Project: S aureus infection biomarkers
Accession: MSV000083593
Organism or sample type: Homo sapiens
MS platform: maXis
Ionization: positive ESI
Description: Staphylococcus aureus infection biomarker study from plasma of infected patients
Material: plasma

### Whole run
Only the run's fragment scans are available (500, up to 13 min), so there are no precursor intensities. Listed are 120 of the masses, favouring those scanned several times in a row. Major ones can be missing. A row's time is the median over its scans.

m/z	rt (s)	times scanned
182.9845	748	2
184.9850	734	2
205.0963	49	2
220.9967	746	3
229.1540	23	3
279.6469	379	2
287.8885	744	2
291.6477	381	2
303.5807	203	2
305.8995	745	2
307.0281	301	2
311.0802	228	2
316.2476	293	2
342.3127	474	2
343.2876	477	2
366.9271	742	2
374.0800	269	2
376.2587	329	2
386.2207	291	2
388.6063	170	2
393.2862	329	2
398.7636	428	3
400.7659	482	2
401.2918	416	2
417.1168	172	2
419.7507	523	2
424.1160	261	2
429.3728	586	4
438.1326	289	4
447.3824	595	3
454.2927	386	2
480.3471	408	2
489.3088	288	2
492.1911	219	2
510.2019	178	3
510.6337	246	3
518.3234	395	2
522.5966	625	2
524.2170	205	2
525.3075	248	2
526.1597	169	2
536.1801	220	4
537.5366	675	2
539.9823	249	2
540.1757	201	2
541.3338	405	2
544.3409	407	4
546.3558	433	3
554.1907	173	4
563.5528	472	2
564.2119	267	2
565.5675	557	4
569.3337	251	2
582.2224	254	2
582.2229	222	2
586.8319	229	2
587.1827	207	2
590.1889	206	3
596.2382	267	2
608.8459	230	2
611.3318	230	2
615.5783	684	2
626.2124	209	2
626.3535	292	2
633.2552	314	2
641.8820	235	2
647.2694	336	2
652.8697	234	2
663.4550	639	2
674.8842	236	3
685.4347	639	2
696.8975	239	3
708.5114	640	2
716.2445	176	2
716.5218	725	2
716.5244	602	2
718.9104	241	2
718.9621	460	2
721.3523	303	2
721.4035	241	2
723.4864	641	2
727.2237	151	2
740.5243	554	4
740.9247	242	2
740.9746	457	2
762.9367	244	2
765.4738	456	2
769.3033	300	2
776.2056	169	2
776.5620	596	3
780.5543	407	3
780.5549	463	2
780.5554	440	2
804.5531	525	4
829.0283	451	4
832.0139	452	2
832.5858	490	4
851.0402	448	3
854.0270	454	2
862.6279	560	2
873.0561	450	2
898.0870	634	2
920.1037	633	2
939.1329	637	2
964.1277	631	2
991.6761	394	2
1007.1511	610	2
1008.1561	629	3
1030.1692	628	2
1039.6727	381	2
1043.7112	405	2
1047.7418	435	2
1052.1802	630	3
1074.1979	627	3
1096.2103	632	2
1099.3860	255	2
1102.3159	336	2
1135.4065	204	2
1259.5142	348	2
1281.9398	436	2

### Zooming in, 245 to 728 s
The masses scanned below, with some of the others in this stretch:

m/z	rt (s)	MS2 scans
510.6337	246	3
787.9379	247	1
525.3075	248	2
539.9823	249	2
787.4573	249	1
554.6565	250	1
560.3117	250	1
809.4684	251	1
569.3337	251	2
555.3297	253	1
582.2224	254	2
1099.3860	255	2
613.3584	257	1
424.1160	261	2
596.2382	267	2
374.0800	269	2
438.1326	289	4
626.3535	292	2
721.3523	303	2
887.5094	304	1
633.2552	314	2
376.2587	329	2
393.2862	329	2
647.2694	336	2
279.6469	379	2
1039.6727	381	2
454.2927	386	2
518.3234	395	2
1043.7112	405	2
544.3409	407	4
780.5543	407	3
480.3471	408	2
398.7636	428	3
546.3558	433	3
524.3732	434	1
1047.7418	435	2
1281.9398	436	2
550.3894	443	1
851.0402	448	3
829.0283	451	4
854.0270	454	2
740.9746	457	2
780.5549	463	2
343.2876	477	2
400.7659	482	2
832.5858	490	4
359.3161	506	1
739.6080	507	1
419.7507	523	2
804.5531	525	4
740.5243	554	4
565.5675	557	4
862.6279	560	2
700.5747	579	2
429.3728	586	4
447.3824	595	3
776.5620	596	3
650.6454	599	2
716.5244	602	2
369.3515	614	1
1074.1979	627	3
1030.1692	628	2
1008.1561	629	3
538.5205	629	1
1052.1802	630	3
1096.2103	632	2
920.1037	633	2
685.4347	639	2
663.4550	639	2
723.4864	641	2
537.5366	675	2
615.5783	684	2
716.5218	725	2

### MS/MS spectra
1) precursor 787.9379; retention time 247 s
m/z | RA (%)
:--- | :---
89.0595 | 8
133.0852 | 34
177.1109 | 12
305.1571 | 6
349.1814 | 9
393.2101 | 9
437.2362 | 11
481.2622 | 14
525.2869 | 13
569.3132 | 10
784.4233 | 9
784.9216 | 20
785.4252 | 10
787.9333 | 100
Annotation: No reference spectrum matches. Formula: undetermined. By mass alone: 89.0595 C4H9O2+. Possible markers: 89.0595 (polyethylene glycol unit).

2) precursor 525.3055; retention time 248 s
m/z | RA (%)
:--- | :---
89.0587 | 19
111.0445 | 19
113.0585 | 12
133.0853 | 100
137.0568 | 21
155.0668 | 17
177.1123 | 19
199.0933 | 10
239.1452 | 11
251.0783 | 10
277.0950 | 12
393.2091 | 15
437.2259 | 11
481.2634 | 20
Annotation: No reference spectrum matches. Formula: undetermined. By mass alone: 89.0587 C4H9O2+. Possible markers: 89.0587 (polyethylene glycol unit).

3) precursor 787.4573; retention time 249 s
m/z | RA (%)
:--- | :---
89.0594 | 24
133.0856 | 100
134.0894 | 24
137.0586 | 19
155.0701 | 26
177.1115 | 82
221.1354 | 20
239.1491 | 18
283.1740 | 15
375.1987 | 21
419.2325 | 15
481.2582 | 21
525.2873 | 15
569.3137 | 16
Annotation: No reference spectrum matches. Formula: undetermined. By mass alone: 89.0594 C4H9O2+. Possible markers: 89.0594 (polyethylene glycol unit).

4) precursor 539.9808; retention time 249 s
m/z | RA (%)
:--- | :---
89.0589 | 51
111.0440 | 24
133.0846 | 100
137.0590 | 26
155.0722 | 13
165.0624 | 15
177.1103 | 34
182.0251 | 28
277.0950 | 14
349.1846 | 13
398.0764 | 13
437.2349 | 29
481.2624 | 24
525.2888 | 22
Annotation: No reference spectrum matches. Formula: undetermined. By mass alone: 89.0589 C4H9O2+. Possible markers: 89.0589 (polyethylene glycol unit).

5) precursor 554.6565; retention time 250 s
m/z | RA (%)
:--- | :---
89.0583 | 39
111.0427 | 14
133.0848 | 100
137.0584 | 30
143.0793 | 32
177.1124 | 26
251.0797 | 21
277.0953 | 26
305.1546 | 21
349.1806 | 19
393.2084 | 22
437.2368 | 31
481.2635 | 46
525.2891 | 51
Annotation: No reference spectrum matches. Formula: undetermined. By mass alone: 89.0583 C4H9O2+. Possible markers: 89.0583 (polyethylene glycol unit).

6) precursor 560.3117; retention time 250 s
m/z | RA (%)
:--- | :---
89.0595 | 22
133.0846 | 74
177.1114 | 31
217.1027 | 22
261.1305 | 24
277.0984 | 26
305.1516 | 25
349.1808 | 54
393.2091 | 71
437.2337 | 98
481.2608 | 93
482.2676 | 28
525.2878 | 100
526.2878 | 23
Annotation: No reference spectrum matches. Formula: undetermined. By mass alone: 89.0595 C4H9O2+. Possible markers: 89.0595 (polyethylene glycol unit).

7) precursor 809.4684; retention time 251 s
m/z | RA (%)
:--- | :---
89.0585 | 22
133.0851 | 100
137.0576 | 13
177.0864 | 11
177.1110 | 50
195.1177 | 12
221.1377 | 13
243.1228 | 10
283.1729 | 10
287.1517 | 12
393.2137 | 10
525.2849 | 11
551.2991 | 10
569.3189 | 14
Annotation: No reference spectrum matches. Formula: undetermined. By mass alone: 89.0585 C4H9O2+. Possible markers: 89.0585 (polyethylene glycol unit).

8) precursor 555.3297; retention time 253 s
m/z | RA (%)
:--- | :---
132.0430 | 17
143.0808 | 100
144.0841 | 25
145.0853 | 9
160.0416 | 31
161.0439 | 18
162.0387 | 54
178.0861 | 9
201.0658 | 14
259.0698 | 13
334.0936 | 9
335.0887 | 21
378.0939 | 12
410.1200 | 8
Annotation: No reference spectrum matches. Formula: undetermined.

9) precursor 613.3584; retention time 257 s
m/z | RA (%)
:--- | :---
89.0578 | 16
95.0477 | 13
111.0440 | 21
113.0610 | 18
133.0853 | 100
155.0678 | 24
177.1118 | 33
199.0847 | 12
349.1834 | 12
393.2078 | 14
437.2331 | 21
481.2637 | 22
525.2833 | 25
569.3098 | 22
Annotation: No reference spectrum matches. Formula: undetermined. By mass alone: 113.0610 C6H9O2+, 89.0578 C4H9O2+. Possible markers: 89.0578 (polyethylene glycol unit).

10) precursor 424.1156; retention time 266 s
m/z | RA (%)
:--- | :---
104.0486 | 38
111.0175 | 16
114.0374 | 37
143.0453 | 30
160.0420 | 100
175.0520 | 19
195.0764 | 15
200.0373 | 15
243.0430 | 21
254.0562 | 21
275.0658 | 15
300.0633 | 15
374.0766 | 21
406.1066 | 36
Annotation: C18H22N3O7S+; most likely C18H21N3O7S as [M+H]+. No structure assigned. Estimated probability 0.89.
Peak assignments:
406.1066 C18H20N3O6S+ (loss of H2O)
374.0766 C17H16N3O5S+
200.0373 C8H10NO3S+
195.0764 C9H11N2O3+
160.0420 C6H10NO2S+
143.0453 C5H7N2O3+
114.0374 C5H8NS+
111.0175 C4H3N2O2+
104.0486 C7H6N+

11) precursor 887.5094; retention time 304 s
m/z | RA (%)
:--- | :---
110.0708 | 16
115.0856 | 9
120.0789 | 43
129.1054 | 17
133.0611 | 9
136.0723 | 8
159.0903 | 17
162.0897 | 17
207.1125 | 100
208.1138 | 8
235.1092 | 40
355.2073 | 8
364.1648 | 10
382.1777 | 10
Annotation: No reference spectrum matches. Formula: undetermined. By mass alone: 115.0856 C5H11N2O+.

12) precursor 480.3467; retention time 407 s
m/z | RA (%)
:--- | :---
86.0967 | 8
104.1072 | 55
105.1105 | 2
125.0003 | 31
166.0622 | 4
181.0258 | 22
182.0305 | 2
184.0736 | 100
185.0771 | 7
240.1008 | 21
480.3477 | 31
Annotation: The ion is C24H51NO6P+. Estimated probability 1.00. Likely class: Glycerophospholipids.
Peak assignments:
480.3477 C24H51NO6P+ precursor
125.0003 C2H6O4P+
104.1072 C5H14NO+
86.0967 C5H12N+

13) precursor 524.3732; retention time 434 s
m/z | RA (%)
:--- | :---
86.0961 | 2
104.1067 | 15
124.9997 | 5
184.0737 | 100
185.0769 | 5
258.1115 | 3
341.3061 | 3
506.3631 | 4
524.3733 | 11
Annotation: [M+H]+ of LPC 18:0, C26H54NO7P (rule-based lipid annotation).
Peak assignments:
524.3733 C26H55NO7P+ precursor
124.9997 C2H6O4P+
104.1067 C5H14NO+

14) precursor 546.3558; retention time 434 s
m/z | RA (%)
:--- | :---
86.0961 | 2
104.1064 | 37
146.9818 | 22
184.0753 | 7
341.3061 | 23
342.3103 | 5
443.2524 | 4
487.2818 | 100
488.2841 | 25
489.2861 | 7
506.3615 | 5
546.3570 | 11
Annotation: Elutes with scan 13, and together they fit one molecule, C26H54NO7P, as [M+H]+ there and [M+Na]+ here. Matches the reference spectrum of LPC 18:0: C26H54NO7P, ion [M+Na]+. Belongs to lysophosphatidylcholine.
Peak assignments:
546.3570 C26H54NNaO7P+ precursor
487.2818 C23H45NaO7P+ (loss of C3H9N)
443.2524 C21H41NaO6P+ (loss of C5H13NO)
341.3061 C21H41O3+
184.0753 C12H10NO+
104.1064 C5H14NO+

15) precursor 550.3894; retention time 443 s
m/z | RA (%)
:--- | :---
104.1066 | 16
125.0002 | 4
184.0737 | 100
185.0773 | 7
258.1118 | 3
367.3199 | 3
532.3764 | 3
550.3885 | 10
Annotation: LPC 20:1, C28H56NO7P, [M+H]+; lysophosphatidylcholine by its class-specific fragments.
Peak assignments:
550.3885 C28H57NO7P+ precursor
104.1066 C5H14NO+

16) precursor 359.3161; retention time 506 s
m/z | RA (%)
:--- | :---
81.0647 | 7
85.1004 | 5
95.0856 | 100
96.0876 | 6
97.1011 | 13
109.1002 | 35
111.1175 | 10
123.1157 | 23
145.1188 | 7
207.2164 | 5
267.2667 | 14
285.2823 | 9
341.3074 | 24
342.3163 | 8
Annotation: Probably MG 18:0, C21H42O4, as [M+H]+. Estimated probability 0.87.
Peak assignments:
341.3074 C21H41O3+ (loss of H2O)
267.2667 C18H35O+ (loss of C3H8O3)
123.1157 C9H15+
111.1175 C8H15+
109.1002 C8H13+
97.1011 C7H13+
95.0856 C7H11+
85.1004 C6H13+

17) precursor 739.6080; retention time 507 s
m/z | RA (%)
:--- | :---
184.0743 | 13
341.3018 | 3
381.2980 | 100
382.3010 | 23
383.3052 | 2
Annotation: Elutes with scan 16, and the two masses fit one molecule, C21H42O4, as [M+H]+ there and [2M+Na]+ here. That would make the ion C42H84NaO8+.

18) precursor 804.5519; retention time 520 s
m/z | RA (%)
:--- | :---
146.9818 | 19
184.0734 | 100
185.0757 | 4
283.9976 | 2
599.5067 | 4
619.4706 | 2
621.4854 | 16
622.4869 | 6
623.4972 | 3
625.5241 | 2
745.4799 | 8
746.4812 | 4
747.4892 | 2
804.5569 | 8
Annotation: Lipid PC 38:7 (C46H78NO8P, [M+H]+); chains and positions are not fixed. Estimated probability 0.94.
Peak assignments:
804.5569 C46H79NO8P+ precursor
745.4799 C43H70O8P+ (loss of C3H9N)
599.5067 C39H67O4+
146.9818 C4H4O4P+

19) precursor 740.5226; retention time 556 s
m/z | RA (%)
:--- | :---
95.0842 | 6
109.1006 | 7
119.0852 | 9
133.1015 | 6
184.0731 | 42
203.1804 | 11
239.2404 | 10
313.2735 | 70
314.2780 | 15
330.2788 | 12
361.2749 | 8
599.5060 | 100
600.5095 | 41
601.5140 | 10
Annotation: The ion is C41H75NO8P+. Estimated probability 1.00. Likely class: Glycerophospholipids.
Peak assignments:
599.5060 C39H67O4+ (loss of C2H8NO4P)
330.2788 C22H36NO+
313.2735 C19H37O3+
203.1804 C15H23+
133.1015 C10H13+
119.0852 C9H11+
109.1006 C8H13+
95.0842 C7H11+

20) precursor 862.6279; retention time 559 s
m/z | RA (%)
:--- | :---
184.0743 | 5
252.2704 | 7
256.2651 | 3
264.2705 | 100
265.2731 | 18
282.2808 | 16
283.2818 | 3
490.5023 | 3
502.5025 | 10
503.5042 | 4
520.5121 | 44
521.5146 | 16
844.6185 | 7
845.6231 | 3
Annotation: Hex2Cer 18:1;O2/16:0, C46H87NO13, [M+H]+ (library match). (dihexosylceramide).
Peak assignments:
844.6185 C46H86NO12+ (loss of H2O)
520.5121 C34H66NO2+
282.2808 C18H36NO+
264.2705 C18H34N+
256.2651 C16H34NO+
252.2704 C17H34N+

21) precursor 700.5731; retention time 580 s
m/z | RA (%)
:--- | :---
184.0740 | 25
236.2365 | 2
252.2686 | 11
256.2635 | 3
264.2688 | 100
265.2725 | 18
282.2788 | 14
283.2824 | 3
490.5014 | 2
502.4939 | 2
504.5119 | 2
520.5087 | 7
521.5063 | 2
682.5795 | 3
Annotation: [M+H]+ of HexCer 18:1;O2/16:0, C40H77NO8 (rule-based lipid annotation). Double-bond positions are not determined.
Peak assignments:
520.5087 C34H66NO2+ (loss of C6H12O6)
282.2788 C18H36NO+
264.2688 C18H34N+
252.2686 C17H34N+

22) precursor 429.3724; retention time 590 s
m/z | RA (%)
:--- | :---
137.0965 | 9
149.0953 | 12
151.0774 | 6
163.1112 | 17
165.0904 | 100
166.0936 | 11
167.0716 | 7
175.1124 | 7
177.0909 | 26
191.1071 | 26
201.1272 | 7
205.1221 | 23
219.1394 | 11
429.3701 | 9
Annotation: The ion is C29H49O2+. Estimated probability 0.99. Likely class: Prenol lipids.
Peak assignments:
429.3701 C29H49O2+ precursor
219.1394 C14H19O2+
205.1221 C13H17O2+
201.1272 C14H17O+
191.1071 C12H15O2+
177.0909 C11H13O2+
175.1124 C12H15O+
165.0904 C10H13O2+
163.1112 C11H15O+
149.0953 C10H13O+
137.0965 C9H13O+
Candidates, with the chance of each:
12% Cc1c(C)c2c(c(C)c1O)C=CC(C)(CCCC(C)CCCC(C)CCCC(C)C)O2 as [M+H]+
9% Tocopherylquinone, CC1=C(C)C(=O)C(CCC(C)(O)CCCC(C)CCCC(C)CCCC(C)C)=C(C)C1=O as [M+H-H2O]+
4% Cc1c(C)c2c(c(C)c1O)CCC(C)(CCCC(C)CCCC(C)CCCC(C)(C)O)O2 as [M+H-H2O]+
3% 13-hydroxy-alpha-tocopherol, Cc1c(C)c2c(c(C)c1O)CCC(C)(CCCC(C)CCCC(C)CCCC(C)CO)O2 as [M+H-H2O]+
72% something else

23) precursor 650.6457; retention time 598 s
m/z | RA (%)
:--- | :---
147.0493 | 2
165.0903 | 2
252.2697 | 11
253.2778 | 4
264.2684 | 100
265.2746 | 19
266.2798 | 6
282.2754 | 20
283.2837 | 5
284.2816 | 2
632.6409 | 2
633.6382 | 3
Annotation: Fragments are those of a ceramide. Mass fits Cer 18:1;O2/24:0, C42H83NO3, as [M+H]+.
Peak assignments:
282.2754 C18H36NO+
264.2684 C18H34N+
252.2697 C17H34N+

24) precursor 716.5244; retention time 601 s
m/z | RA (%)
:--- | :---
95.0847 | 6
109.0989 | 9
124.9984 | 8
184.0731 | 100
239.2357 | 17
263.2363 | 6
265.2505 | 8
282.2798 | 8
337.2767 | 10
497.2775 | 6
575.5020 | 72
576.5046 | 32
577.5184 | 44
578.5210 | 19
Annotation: The ion is C39H75NO8P+. Estimated probability 1.00. Likely class: Glycerophospholipids.
Peak assignments:
577.5184 C37H69O4+ (loss of C2H6NO4P)
575.5020 C37H67O4+ (loss of C2H8NO4P)
282.2798 C18H36NO+
265.2505 C18H33O+
263.2363 C18H31O+
239.2357 C16H31O+
124.9984 C2H6O4P+
109.0989 C8H13+
95.0847 C7H11+

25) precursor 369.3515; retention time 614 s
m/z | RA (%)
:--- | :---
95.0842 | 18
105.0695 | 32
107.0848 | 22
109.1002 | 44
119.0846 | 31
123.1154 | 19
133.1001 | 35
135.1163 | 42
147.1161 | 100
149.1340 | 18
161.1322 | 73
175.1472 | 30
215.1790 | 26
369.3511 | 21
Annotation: The ion is C27H45+. Estimated probability 1.00. Likely class: Steroids and steroid derivatives.
Peak assignments:
369.3511 C27H45+ precursor
215.1790 C16H23+ (loss of C11H22)
175.1472 C13H19+ (loss of C14H26)
161.1322 C12H17+
147.1161 C11H15+
135.1163 C10H15+
133.1001 C10H13+
123.1154 C9H15+
119.0846 C9H11+
109.1002 C8H13+
107.0848 C8H11+
105.0695 C8H9+
95.0842 C7H11+

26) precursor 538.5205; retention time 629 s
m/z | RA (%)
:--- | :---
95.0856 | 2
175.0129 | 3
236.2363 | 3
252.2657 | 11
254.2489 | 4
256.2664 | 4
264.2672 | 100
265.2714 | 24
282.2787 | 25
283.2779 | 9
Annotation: The fragments point to ceramide: Cer 18:1;O2/16:0, C34H67NO3, [M+H]+. Double-bond positions are not determined.
Peak assignments:
282.2787 C18H36NO+
264.2672 C18H34N+
252.2657 C17H34N+

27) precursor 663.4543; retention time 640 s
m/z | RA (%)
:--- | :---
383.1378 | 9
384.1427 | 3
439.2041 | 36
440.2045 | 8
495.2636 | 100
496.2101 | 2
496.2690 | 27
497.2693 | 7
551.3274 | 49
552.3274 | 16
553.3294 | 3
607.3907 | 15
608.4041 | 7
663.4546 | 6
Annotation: Putatively Tris(2,4-di-tert-butylphenyl)phosphate (C42H63O4P, [M+H]+): CC(C)(C)c1ccc(OP(=O)(Oc2ccc(C(C)(C)C)cc2C(C)(C)C)Oc2ccc(C(C)(C)C)cc2C(C)(C)C)c(C(C)(C)C)c1. Compound class: Organic acids and derivatives / Organic phosphoric acids and derivatives.
Peak assignments:
663.4546 C42H64O4P+ precursor
607.3907 C38H56O4P+ (loss of C4H8)
551.3274 C34H48O4P+ (loss of C8H16)
495.2636 C30H40O4P+ (loss of C12H24)
439.2041 C26H32O4P+
383.1378 C22H24O4P+

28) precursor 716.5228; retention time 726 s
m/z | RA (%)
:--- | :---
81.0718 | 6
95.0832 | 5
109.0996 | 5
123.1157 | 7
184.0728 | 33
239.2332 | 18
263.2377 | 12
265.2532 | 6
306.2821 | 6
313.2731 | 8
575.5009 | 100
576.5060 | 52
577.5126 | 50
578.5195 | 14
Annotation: The ion is C39H75NO8P+. Estimated probability 1.00. Likely class: Glycerophospholipids.
Peak assignments:
576.5060 C33H71NO4P+ (loss of C6H4O4)
575.5009 C37H67O4+ (loss of C2H8NO4P)
313.2731 C19H37O3+
265.2532 C18H33O+
263.2377 C18H31O+
184.0728 C5H15NO4P+
123.1157 C9H15+
109.0996 C8H13+

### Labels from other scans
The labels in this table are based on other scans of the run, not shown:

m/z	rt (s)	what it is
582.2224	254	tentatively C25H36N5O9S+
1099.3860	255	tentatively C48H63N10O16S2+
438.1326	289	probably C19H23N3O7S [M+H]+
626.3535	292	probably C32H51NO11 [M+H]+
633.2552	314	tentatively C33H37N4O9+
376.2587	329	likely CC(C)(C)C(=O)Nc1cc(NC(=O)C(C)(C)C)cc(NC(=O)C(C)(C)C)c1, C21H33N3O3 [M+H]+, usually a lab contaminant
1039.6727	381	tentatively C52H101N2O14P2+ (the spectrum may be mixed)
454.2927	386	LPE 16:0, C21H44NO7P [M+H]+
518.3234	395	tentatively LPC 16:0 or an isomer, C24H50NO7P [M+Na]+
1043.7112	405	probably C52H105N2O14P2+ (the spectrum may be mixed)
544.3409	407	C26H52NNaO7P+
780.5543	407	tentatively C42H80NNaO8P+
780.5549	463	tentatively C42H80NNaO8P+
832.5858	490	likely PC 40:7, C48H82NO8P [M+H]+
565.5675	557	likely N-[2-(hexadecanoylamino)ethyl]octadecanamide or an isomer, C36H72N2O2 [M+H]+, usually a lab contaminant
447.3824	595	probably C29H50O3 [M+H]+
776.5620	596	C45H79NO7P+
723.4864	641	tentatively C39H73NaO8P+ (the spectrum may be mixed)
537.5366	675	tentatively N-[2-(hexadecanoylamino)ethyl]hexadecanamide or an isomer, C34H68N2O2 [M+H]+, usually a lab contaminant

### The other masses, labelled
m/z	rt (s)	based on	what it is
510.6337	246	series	likely a PEG-type polymer or detergent, in a series 44.026 Da apart in neutral mass
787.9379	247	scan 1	not assigned
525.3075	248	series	likely a PEG-type polymer or detergent, in a series 44.026 Da apart in neutral mass
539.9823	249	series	likely a PEG-type polymer or detergent, in a series 44.026 Da apart in neutral mass
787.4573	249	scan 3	not assigned
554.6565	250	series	likely a PEG-type polymer or detergent, in a series 44.026 Da apart in neutral mass
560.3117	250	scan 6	not assigned
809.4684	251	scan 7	not assigned
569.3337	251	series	likely a PEG-type polymer or detergent, in a series 44.026 Da apart in neutral mass
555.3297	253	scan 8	not assigned
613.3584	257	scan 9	not assigned
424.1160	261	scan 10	probably C18H21N3O7S [M+H]+
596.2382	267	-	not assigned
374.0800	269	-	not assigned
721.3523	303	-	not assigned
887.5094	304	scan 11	not assigned
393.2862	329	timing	probably [M+NH4]+ of the molecule that gives 376.2587 (C21H33N3O3), usually a lab contaminant
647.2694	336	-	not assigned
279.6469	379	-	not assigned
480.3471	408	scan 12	C24H51NO6P+
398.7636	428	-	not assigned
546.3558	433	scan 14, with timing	probably [M+Na]+ of the molecule that gives 524.3732 (LPC 18:0)
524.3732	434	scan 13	LPC 18:0, C26H54NO7P [M+H]+
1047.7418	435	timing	probably [2M+H]+ of the molecule that gives 524.3732 (LPC 18:0)
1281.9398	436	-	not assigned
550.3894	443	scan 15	LPC 20:1, C28H56NO7P [M+H]+
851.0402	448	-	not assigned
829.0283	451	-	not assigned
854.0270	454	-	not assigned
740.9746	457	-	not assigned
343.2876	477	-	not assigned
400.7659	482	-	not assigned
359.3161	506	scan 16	likely MG 18:0, C21H42O4 [M+H]+
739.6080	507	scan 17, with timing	probably [2M+Na]+ of the molecule that gives 359.3161 (likely MG 18:0)
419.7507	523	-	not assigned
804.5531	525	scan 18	PC 38:7, C46H78NO8P [M+H]+
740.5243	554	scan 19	C41H75NO8P+
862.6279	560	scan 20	putatively Hex2Cer 18:1;O2/16:0, C46H87NO13 [M+H]+
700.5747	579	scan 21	HexCer 18:1;O2/16:0, C40H77NO8 [M+H]+
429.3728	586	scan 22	C29H49O2+
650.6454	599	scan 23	Cer 18:1;O2/24:0, C42H83NO3 [M+H]+
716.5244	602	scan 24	C39H75NO8P+
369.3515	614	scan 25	C27H45+
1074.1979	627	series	likely a PEG-type polymer or detergent, in a series 44.026 Da apart in neutral mass
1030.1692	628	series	likely a PEG-type polymer or detergent, in a series 44.026 Da apart in neutral mass
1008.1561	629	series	likely a PEG-type polymer or detergent, in a series 44.026 Da apart in neutral mass
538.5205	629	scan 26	Cer 18:1;O2/16:0, C34H67NO3 [M+H]+
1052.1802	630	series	likely a PEG-type polymer or detergent, in a series 44.026 Da apart in neutral mass
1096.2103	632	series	likely a PEG-type polymer or detergent, in a series 44.026 Da apart in neutral mass
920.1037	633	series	likely a PEG-type polymer or detergent, in a series 44.026 Da apart in neutral mass
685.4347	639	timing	probably [M+Na]+ of the molecule that gives 663.4550 (putatively Tris(2,4-di-tert-butylphenyl)phosphate), usually a lab contaminant
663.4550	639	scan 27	putatively Tris(2,4-di-tert-butylphenyl)phosphate, C42H63O4P [M+H]+, usually a lab contaminant
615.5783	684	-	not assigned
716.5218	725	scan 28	C39H75NO8P+

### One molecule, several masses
- At 329 s, 2 masses probably come from one molecule, likely CC(C)(C)C(=O)Nc1cc(NC(=O)C(C)(C)C)cc(NC(=O)C(C)(C)C)c1 (C21H33N3O3), usually a lab contaminant: 376.2587 [M+H]+ and 393.2862 [M+NH4]+.
- At 434 s, 3 masses probably come from one molecule, LPC 18:0 (C26H54NO7P): 524.3732 [M+H]+, 546.3558 [M+Na]+ and 1047.7418 [2M+H]+.
- At 506 s, 2 masses probably come from one molecule, likely MG 18:0 (C21H42O4): 359.3161 [M+H]+ and 739.6080 [2M+Na]+.
- At 639 s, 2 masses probably come from one molecule, putatively Tris(2,4-di-tert-butylphenyl)phosphate (C42H63O4P), usually a lab contaminant: 663.4550 [M+H]+ and 685.4347 [M+Na]+.